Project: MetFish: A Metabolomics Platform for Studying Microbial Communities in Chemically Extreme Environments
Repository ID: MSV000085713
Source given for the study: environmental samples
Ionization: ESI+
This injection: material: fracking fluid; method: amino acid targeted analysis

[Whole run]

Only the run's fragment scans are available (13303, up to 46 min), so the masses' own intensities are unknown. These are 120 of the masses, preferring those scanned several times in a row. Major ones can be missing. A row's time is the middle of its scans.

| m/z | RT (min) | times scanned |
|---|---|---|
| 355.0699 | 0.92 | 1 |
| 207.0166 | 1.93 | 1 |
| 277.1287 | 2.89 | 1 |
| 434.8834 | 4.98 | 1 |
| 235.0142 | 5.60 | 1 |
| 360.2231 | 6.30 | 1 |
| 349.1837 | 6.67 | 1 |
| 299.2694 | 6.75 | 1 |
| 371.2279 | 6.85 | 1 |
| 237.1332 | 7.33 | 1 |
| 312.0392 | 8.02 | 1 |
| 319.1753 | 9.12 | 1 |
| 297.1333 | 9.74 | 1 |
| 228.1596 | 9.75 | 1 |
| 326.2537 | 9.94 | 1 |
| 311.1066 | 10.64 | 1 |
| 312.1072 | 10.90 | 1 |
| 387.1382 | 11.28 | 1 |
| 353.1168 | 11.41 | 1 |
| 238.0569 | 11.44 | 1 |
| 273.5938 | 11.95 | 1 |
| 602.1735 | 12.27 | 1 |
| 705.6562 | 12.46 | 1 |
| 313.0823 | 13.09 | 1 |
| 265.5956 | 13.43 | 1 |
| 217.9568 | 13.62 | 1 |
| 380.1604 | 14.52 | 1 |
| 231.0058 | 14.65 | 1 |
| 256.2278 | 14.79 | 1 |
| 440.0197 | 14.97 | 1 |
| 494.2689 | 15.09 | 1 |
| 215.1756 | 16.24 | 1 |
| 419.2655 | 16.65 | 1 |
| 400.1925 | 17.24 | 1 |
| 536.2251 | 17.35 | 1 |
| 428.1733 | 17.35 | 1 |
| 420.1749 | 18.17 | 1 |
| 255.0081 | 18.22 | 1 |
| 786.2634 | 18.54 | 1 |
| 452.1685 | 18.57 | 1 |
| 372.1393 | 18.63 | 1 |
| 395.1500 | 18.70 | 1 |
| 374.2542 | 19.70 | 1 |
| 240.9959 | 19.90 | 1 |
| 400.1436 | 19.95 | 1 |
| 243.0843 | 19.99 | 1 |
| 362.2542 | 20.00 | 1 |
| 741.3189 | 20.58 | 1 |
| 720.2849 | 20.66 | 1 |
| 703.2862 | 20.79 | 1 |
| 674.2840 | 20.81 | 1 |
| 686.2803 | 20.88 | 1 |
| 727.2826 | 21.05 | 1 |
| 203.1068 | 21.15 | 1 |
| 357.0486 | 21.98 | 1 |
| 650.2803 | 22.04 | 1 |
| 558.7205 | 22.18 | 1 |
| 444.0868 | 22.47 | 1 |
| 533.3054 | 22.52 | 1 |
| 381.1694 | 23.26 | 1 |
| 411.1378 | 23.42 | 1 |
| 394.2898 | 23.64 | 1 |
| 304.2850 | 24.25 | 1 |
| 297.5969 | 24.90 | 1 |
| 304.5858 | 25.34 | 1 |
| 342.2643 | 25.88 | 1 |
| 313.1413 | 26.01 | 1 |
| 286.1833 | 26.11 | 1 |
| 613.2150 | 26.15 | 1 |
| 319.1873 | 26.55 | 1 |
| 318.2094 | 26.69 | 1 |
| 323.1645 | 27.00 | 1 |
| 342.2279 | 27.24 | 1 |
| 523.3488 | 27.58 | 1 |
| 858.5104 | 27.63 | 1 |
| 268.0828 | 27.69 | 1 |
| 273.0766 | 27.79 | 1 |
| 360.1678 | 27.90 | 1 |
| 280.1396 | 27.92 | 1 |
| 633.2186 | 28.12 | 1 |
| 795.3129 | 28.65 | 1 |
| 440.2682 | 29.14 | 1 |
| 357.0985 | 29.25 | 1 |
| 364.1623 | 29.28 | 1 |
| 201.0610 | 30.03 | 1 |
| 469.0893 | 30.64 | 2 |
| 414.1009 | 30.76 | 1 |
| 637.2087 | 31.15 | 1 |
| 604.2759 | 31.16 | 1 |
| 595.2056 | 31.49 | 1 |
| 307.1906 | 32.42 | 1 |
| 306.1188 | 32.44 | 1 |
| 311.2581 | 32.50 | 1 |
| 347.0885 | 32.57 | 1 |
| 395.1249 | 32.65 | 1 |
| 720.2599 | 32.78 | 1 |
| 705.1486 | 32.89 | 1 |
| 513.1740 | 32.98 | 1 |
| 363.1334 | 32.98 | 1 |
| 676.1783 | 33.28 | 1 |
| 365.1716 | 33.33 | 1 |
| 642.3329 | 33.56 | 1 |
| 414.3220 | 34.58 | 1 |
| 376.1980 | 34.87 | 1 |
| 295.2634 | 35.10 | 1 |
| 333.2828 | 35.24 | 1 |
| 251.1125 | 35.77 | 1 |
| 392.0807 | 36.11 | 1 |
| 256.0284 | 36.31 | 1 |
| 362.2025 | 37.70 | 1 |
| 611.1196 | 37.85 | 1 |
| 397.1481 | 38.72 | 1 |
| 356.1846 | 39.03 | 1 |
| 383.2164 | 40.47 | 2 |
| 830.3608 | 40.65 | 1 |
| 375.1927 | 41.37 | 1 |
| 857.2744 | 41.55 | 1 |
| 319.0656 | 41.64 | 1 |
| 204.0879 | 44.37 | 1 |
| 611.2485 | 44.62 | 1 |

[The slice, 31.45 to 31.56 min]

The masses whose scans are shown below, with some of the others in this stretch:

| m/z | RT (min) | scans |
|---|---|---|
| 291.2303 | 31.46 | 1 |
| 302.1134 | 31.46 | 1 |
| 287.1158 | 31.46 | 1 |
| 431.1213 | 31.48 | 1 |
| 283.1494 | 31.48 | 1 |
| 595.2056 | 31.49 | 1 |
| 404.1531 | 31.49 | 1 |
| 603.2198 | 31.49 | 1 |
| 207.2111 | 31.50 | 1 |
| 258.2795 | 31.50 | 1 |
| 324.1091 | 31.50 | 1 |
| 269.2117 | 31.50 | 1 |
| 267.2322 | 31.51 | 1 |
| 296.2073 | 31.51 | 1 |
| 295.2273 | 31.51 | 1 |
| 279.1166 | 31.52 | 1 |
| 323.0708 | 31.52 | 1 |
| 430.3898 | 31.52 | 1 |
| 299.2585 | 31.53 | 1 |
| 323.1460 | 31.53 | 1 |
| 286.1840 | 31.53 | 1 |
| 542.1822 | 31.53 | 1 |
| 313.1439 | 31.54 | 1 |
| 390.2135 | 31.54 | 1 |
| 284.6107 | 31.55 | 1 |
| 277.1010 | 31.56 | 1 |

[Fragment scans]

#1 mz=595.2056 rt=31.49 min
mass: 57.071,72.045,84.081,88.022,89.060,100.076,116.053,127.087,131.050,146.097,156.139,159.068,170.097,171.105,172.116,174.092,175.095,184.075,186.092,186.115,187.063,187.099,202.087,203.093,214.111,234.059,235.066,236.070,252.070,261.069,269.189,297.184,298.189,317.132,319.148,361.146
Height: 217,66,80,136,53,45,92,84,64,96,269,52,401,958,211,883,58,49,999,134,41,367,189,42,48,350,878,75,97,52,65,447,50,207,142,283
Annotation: Small ions: 146.097 C10H12N+, 127.087 C6H11N2O+, 89.060 C4H9O2+, 84.081 C5H10N+, 72.045 C3H6NO+, 57.071 C4H9+.

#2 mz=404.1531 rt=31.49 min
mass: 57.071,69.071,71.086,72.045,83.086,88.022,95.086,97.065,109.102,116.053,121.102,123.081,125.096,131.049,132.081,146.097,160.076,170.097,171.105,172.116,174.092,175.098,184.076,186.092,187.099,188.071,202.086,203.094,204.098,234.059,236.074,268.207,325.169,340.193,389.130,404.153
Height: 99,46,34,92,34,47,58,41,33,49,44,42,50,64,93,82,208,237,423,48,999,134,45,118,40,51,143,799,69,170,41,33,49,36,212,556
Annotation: Ranked ion formulas (unconfirmed): C21H26NO5S+, score 0.86. The first would be C21H25NO5S as [M+H]+. Assuming C21H26NO5S+: fragments: 234.059 C12H12NO2S+, 188.071 C11H10NO2+, 186.092 C12H12NO+, 184.076 C12H10NO+, 175.098 C8H15O4+, 172.116 C9H18NS+, 160.076 C10H10NO+, 146.097 C10H12N+, 132.081 C9H10N+, 131.049 C9H7O+, 125.096 C8H13O+, 123.081 C8H11O+, 121.102 C9H13+, 116.053 C5H10NS+, 97.065 C6H9O+, 95.086 C7H11+, 88.022 C3H6NS+, 72.045 C3H6NO+, 69.071 C5H9+, 57.071 C4H9+.

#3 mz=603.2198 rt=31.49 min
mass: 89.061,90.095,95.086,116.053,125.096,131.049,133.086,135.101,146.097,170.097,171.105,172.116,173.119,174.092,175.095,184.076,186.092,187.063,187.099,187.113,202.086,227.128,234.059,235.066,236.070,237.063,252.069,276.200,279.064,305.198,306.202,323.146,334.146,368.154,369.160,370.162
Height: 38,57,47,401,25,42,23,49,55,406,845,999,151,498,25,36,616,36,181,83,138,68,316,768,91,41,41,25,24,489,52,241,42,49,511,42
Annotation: Small ions: 146.097 C10H12N+.

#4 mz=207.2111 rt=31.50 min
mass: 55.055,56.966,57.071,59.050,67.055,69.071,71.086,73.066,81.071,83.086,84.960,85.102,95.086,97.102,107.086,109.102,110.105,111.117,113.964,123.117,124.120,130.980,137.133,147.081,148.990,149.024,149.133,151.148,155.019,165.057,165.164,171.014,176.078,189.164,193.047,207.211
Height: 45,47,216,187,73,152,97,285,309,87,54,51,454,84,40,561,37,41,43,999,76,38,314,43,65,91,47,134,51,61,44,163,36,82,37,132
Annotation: Tentative composition C15H27+. The call may need more than this one scan.
Assigned peaks: 207.211 = C15H27+ (precursor) | 165.164 = C12H21+ (loss of C3H6) | 151.148 = C11H19+ (loss of C4H8) | 149.133 = C11H17+ (loss of C4H10) | 137.133 = C10H17+ (loss of C5H10) | 123.117 = C9H15+ (loss of C6H12) | 111.117 = C8H15+ (loss of C7H12) | 109.102 = C8H13+ (loss of C7H14) | 107.086 = C8H11+ (loss of C7H16) | 97.102 = C7H13+ (loss of C8H14) | 95.086 = C7H11+ (loss of C8H16) | 85.102 = C6H13+ (loss of C9H14) | 83.086 = C6H11+ (loss of C9H16) | 81.071 = C6H9+ (loss of C9H18) | 71.086 = C5H11+ (loss of C10H16) | 69.071 = C5H9+ (loss of C10H18) | 67.055 = C5H7+ (loss of C10H20) | 57.071 = C4H9+ (loss of C11H18) | 55.055 = C4H7+ (loss of C11H20)

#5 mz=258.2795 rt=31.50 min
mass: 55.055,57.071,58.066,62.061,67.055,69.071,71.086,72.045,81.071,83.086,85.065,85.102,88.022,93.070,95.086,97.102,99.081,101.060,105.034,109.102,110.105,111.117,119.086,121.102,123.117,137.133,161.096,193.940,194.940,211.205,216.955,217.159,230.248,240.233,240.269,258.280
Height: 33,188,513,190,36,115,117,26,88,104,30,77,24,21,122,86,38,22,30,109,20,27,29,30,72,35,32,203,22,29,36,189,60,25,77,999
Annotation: Tentative composition C16H36NO+.
Assigned peaks: 258.280 = C16H36NO+ (precursor) | 240.269 = C16H34N+ (loss of H2O) | 230.248 = C14H32NO+ (loss of C2H4) | 137.133 = C10H17+ | 123.117 = C9H15+ | 111.117 = C8H15+ | 109.102 = C8H13+ | 99.081 = C6H11O+ | 97.102 = C7H13+ | 95.086 = C7H11+ | 85.102 = C6H13+ (loss of C10H23NO) | 85.065 = C5H9O+ | 83.086 = C6H11+ | 81.071 = C6H9+ | 71.086 = C5H11+ (loss of C11H25NO) | 69.071 = C5H9+ | 67.055 = C5H7+ | 62.061 = C2H8NO+ (loss of C14H28) | 58.066 = C3H8N+ | 57.071 = C4H9+ | 55.055 = C4H7+

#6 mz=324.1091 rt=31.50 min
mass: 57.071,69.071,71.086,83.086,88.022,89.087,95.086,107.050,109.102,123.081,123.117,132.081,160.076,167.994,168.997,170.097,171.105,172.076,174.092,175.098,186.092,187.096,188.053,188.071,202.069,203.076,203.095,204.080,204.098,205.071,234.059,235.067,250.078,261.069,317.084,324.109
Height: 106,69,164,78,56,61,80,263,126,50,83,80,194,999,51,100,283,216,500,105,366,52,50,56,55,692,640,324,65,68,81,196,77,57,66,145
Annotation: Small ions: 132.081 C9H10N+, 123.117 C9H15+, 109.102 C8H13+, 107.050 C7H7O+, 95.086 C7H11+, 83.086 C6H11+, 71.086 C5H11+, 69.071 C5H9+, 57.071 C4H9+.

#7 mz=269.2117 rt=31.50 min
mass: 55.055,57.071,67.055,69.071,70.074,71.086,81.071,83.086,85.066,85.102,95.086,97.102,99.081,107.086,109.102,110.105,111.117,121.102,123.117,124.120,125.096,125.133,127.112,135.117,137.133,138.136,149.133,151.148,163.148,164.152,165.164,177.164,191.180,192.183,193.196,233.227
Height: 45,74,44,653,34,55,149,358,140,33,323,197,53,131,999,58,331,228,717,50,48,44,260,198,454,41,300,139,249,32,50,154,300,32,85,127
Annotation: Composition C16H29O3+; not identified further.
Assigned peaks: 193.196 = C14H25+ (loss of C2H4O3) | 191.180 = C14H23+ (loss of C2H6O3) | 177.164 = C13H21+ (loss of C3H8O3) | 165.164 = C12H21+ (loss of C4H8O3) | 163.148 = C12H19+ (loss of C4H10O3) | 151.148 = C11H19+ (loss of C5H10O3) | 149.133 = C11H17+ (loss of C5H12O3) | 137.133 = C10H17+ (loss of C6H12O3) | 135.117 = C10H15+ (loss of C6H14O3) | 127.112 = C8H15O+ (loss of C8H14O2) | 125.133 = C9H17+ (loss of C7H12O3) | 125.096 = C8H13O+ (loss of C8H16O2) | 123.117 = C9H15+ (loss of C7H14O3) | 121.102 = C9H13+ (loss of C7H16O3) | 111.117 = C8H15+ (loss of C8H14O3) | 109.102 = C8H13+ (loss of C8H16O3) | 107.086 = C8H11+ (loss of C8H18O3) | 99.081 = C6H11O+ (loss of C10H18O2) | 97.102 = C7H13+ (loss of C9H16O3) | 95.086 = C7H11+ (loss of C9H18O3) | 85.066 = C5H9O+ (loss of C11H20O2) | 83.086 = C6H11+ (loss of C10H18O3) | 81.071 = C6H9+ (loss of C10H20O3) | 71.086 = C5H11+ (loss of C11H18O3) | 69.071 = C5H9+ | 67.055 = C5H7+ | 57.071 = C4H9+ | 55.055 = C4H7+

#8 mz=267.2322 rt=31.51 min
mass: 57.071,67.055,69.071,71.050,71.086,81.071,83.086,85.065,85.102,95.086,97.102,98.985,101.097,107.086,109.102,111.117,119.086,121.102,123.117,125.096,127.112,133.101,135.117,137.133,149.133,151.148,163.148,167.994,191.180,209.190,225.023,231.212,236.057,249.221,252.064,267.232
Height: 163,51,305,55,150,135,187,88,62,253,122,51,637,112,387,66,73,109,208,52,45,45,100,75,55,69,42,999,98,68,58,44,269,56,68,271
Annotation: Composition C17H31O2+; not identified further.
Assigned peaks: 267.232 = C17H31O2+ (precursor) | 231.212 = C17H27+ (loss of 2 H2O) | 191.180 = C14H23+ (loss of C3H8O2) | 163.148 = C12H19+ (loss of C5H12O2) | 151.148 = C11H19+ (loss of C6H12O2) | 149.133 = C11H17+ (loss of C6H14O2) | 137.133 = C10H17+ (loss of C7H14O2) | 135.117 = C10H15+ (loss of C7H16O2) | 133.101 = C10H13+ | 127.112 = C8H15O+ (loss of C9H16O) | 125.096 = C8H13O+ (loss of C9H18O) | 123.117 = C9H15+ (loss of C8H16O2) | 121.102 = C9H13+ (loss of C8H18O2) | 119.086 = C9H11+ | 111.117 = C8H15+ (loss of C9H16O2) | 109.102 = C8H13+ (loss of C9H18O2) | 107.086 = C8H11+ (loss of C9H20O2) | 101.097 = C6H13O+ (loss of C11H18O) | 97.102 = C7H13+ (loss of C10H18O2) | 95.086 = C7H11+ (loss of C10H20O2) | 85.102 = C6H13+ (loss of C11H18O2) | 85.065 = C5H9O+ (loss of C12H22O) | 83.086 = C6H11+ (loss of C11H20O2) | 81.071 = C6H9+ (loss of C11H22O2) | 71.086 = C5H11+ (loss of C12H20O2) | 71.050 = C4H7O+ (loss of C13H24O) | 69.071 = C5H9+ (loss of C12H22O2) | 67.055 = C5H7+ | 57.071 = C4H9+

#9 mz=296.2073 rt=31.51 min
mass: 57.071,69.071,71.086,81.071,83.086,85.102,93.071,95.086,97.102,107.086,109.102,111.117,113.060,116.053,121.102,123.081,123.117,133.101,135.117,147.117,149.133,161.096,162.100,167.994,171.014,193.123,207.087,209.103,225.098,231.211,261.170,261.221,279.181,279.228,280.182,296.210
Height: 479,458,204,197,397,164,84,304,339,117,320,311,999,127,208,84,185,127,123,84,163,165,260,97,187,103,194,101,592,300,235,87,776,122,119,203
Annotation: Neutral losses: NH3 to 279.181, H2O + NH3 to 261.170. Small ions: 95.086 C7H11+, 93.071 C7H9+, 85.102 C6H13+, 83.086 C6H11+, 81.071 C6H9+, 71.086 C5H11+, 69.071 C5H9+, 57.071 C4H9+.

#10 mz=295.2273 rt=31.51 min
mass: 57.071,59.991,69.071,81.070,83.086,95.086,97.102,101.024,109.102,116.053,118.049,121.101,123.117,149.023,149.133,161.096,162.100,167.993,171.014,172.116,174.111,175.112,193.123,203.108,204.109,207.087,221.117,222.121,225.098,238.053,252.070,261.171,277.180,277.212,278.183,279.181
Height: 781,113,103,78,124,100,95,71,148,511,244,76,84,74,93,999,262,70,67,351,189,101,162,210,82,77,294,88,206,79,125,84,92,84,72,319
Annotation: Composition C18H31O3+; not identified further.

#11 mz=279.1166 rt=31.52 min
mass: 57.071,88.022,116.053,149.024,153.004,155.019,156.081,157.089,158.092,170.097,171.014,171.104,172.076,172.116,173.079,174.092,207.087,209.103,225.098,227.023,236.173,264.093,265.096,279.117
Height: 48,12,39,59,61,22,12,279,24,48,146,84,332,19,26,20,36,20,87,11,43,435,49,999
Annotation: Ion C14H19N2O2S+, likely [M+H]+ of C14H18N2O2S; structure open. Likely class: Naphthalenes.
Structure candidates for C14H18N2O2S [M+H]+, most likely first: 5-(dimethylamino)-N,N-dimethylnaphthalene-1-sulfonamide, CN(C)c1cccc2c(S(=O)(=O)N(C)C)cccc12: 0.21 | 5-(dimethylamino)-N-ethylnaphthalene-1-sulfonamide, CCNS(=O)(=O)c1cccc2c(N(C)C)cccc12: 0.17 | none of these: 0.62
Assigned peaks: 279.117 = C14H19N2O2S+ (precursor) | 264.093 = C13H16N2O2S+• | 172.076 = C11H10NO+ (loss of C3H9NOS) | 157.089 = C11H11N+• | 116.053 = C5H10NS+ (loss of C9H9NO2) | 57.071 = C4H9+

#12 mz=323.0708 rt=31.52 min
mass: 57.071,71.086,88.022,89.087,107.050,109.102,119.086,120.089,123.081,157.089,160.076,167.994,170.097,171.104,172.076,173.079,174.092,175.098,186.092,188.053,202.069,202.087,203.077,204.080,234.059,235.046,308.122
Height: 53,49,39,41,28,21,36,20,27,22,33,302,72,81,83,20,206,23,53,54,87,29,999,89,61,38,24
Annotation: Ranked ion formulas (unconfirmed): C14H15N2O5S+, score 0.28. Small ions: 57.071 C4H9+.

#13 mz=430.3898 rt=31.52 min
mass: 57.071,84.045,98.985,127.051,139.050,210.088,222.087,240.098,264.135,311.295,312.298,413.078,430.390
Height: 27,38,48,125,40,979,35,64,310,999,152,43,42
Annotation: Tentative composition C25H52NO4+.

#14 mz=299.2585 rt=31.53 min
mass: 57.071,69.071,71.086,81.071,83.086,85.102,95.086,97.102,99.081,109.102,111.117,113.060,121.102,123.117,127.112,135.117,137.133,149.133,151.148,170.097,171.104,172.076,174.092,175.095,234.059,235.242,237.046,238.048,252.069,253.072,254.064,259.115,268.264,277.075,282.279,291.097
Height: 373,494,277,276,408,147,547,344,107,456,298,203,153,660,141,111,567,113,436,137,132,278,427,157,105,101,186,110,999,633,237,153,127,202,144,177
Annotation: Composition C18H35O3+; not identified further.
Assigned peaks: 151.148 = C11H19+ (loss of C7H16O3) | 149.133 = C11H17+ | 137.133 = C10H17+ (loss of C8H18O3) | 135.117 = C10H15+ | 127.112 = C8H15O+ (loss of C10H20O2) | 123.117 = C9H15+ (loss of C9H20O3) | 121.102 = C9H13+ | 113.060 = C6H9O2+ (loss of C12H26O) | 111.117 = C8H15+ (loss of C10H20O3) | 109.102 = C8H13+ (loss of C10H22O3) | 99.081 = C6H11O+ | 97.102 = C7H13+ | 95.086 = C7H11+ | 85.102 = C6H13+ | 83.086 = C6H11+ | 81.071 = C6H9+ | 71.086 = C5H11+ | 69.071 = C5H9+ | 57.071 = C4H9+

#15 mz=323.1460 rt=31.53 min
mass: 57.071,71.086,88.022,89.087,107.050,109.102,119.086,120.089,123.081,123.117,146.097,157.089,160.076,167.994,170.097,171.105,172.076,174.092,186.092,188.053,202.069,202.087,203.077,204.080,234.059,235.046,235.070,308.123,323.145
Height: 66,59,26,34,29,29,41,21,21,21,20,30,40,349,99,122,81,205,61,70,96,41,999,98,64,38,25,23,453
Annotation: Small ions: 71.086 C5H11+, 57.071 C4H9+.

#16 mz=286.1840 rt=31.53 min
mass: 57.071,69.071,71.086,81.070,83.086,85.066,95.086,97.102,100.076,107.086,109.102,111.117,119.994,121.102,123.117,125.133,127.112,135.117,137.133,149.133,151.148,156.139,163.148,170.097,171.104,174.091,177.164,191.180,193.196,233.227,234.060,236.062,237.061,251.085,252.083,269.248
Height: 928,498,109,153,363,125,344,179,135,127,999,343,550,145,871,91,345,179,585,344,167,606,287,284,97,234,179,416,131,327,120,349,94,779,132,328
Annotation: Tentative composition C15H28NO2S+.
Assigned peaks: 193.196 = C14H25+ (loss of CH3NO2S) | 191.180 = C14H23+ (loss of CH5NO2S) | 177.164 = C13H21+ (loss of C2H7NO2S) | 163.148 = C12H19+ (loss of C3H9NO2S) | 156.139 = C9H18NO+ (loss of C6H10OS) | 149.133 = C11H17+ (loss of C4H11NO2S) | 137.133 = C10H17+ (loss of C5H11NO2S) | 135.117 = C10H15+ (loss of C5H13NO2S) | 127.112 = C8H15O+ (loss of C7H13NOS) | 125.133 = C9H17+ (loss of C6H11NO2S) | 123.117 = C9H15+ (loss of C6H13NO2S) | 121.102 = C9H13+ (loss of C6H15NO2S) | 111.117 = C8H15+ (loss of C7H13NO2S) | 109.102 = C8H13+ (loss of C7H15NO2S) | 107.086 = C8H11+ (loss of C7H17NO2S) | 100.076 = C5H10NO+ (loss of C10H18OS) | 97.102 = C7H13+ (loss of C8H15NO2S) | 95.086 = C7H11+ (loss of C8H17NO2S) | 85.066 = C5H9O+ | 83.086 = C6H11+ | 81.070 = C6H9+ | 71.086 = C5H11+ | 69.071 = C5H9+ | 57.071 = C4H9+

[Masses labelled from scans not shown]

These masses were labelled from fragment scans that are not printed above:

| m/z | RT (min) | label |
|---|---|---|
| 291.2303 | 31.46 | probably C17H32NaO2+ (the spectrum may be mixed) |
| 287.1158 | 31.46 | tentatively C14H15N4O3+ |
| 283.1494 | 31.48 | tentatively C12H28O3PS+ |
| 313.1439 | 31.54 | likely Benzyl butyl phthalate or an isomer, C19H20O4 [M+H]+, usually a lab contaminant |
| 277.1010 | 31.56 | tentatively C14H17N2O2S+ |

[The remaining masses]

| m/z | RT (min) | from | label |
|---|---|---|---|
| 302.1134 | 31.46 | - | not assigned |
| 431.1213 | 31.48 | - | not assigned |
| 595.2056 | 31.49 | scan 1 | not assigned |
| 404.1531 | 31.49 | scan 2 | not assigned |
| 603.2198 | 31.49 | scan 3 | not assigned |
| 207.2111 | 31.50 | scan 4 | tentatively C15H27+ |
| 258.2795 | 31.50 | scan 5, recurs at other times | tentatively C16H36NO+ (perhaps background, or a peak's tail) |
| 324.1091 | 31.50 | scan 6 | not assigned |
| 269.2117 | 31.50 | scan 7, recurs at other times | C16H29O3+ (perhaps background, or a peak's tail) |
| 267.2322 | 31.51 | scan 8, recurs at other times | C17H31O2+ (perhaps background, or a peak's tail) |
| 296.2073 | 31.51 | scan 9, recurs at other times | not assigned (perhaps background, or a peak's tail) |
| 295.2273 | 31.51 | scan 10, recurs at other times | probably C18H31O3+ (perhaps background, or a peak's tail) |
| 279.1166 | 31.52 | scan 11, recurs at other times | probably C14H18N2O2S [M+H]+ (perhaps background, or a peak's tail) |
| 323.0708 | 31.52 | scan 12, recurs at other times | not assigned (perhaps background, or a peak's tail) |
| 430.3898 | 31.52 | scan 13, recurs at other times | tentatively C25H52NO4+ (perhaps background, or a peak's tail) |
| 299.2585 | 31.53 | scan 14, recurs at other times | C18H35O3+ (perhaps background, or a peak's tail) |
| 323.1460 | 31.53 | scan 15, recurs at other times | not assigned (perhaps background, or a peak's tail) |
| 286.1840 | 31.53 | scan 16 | tentatively C15H28NO2S+ |
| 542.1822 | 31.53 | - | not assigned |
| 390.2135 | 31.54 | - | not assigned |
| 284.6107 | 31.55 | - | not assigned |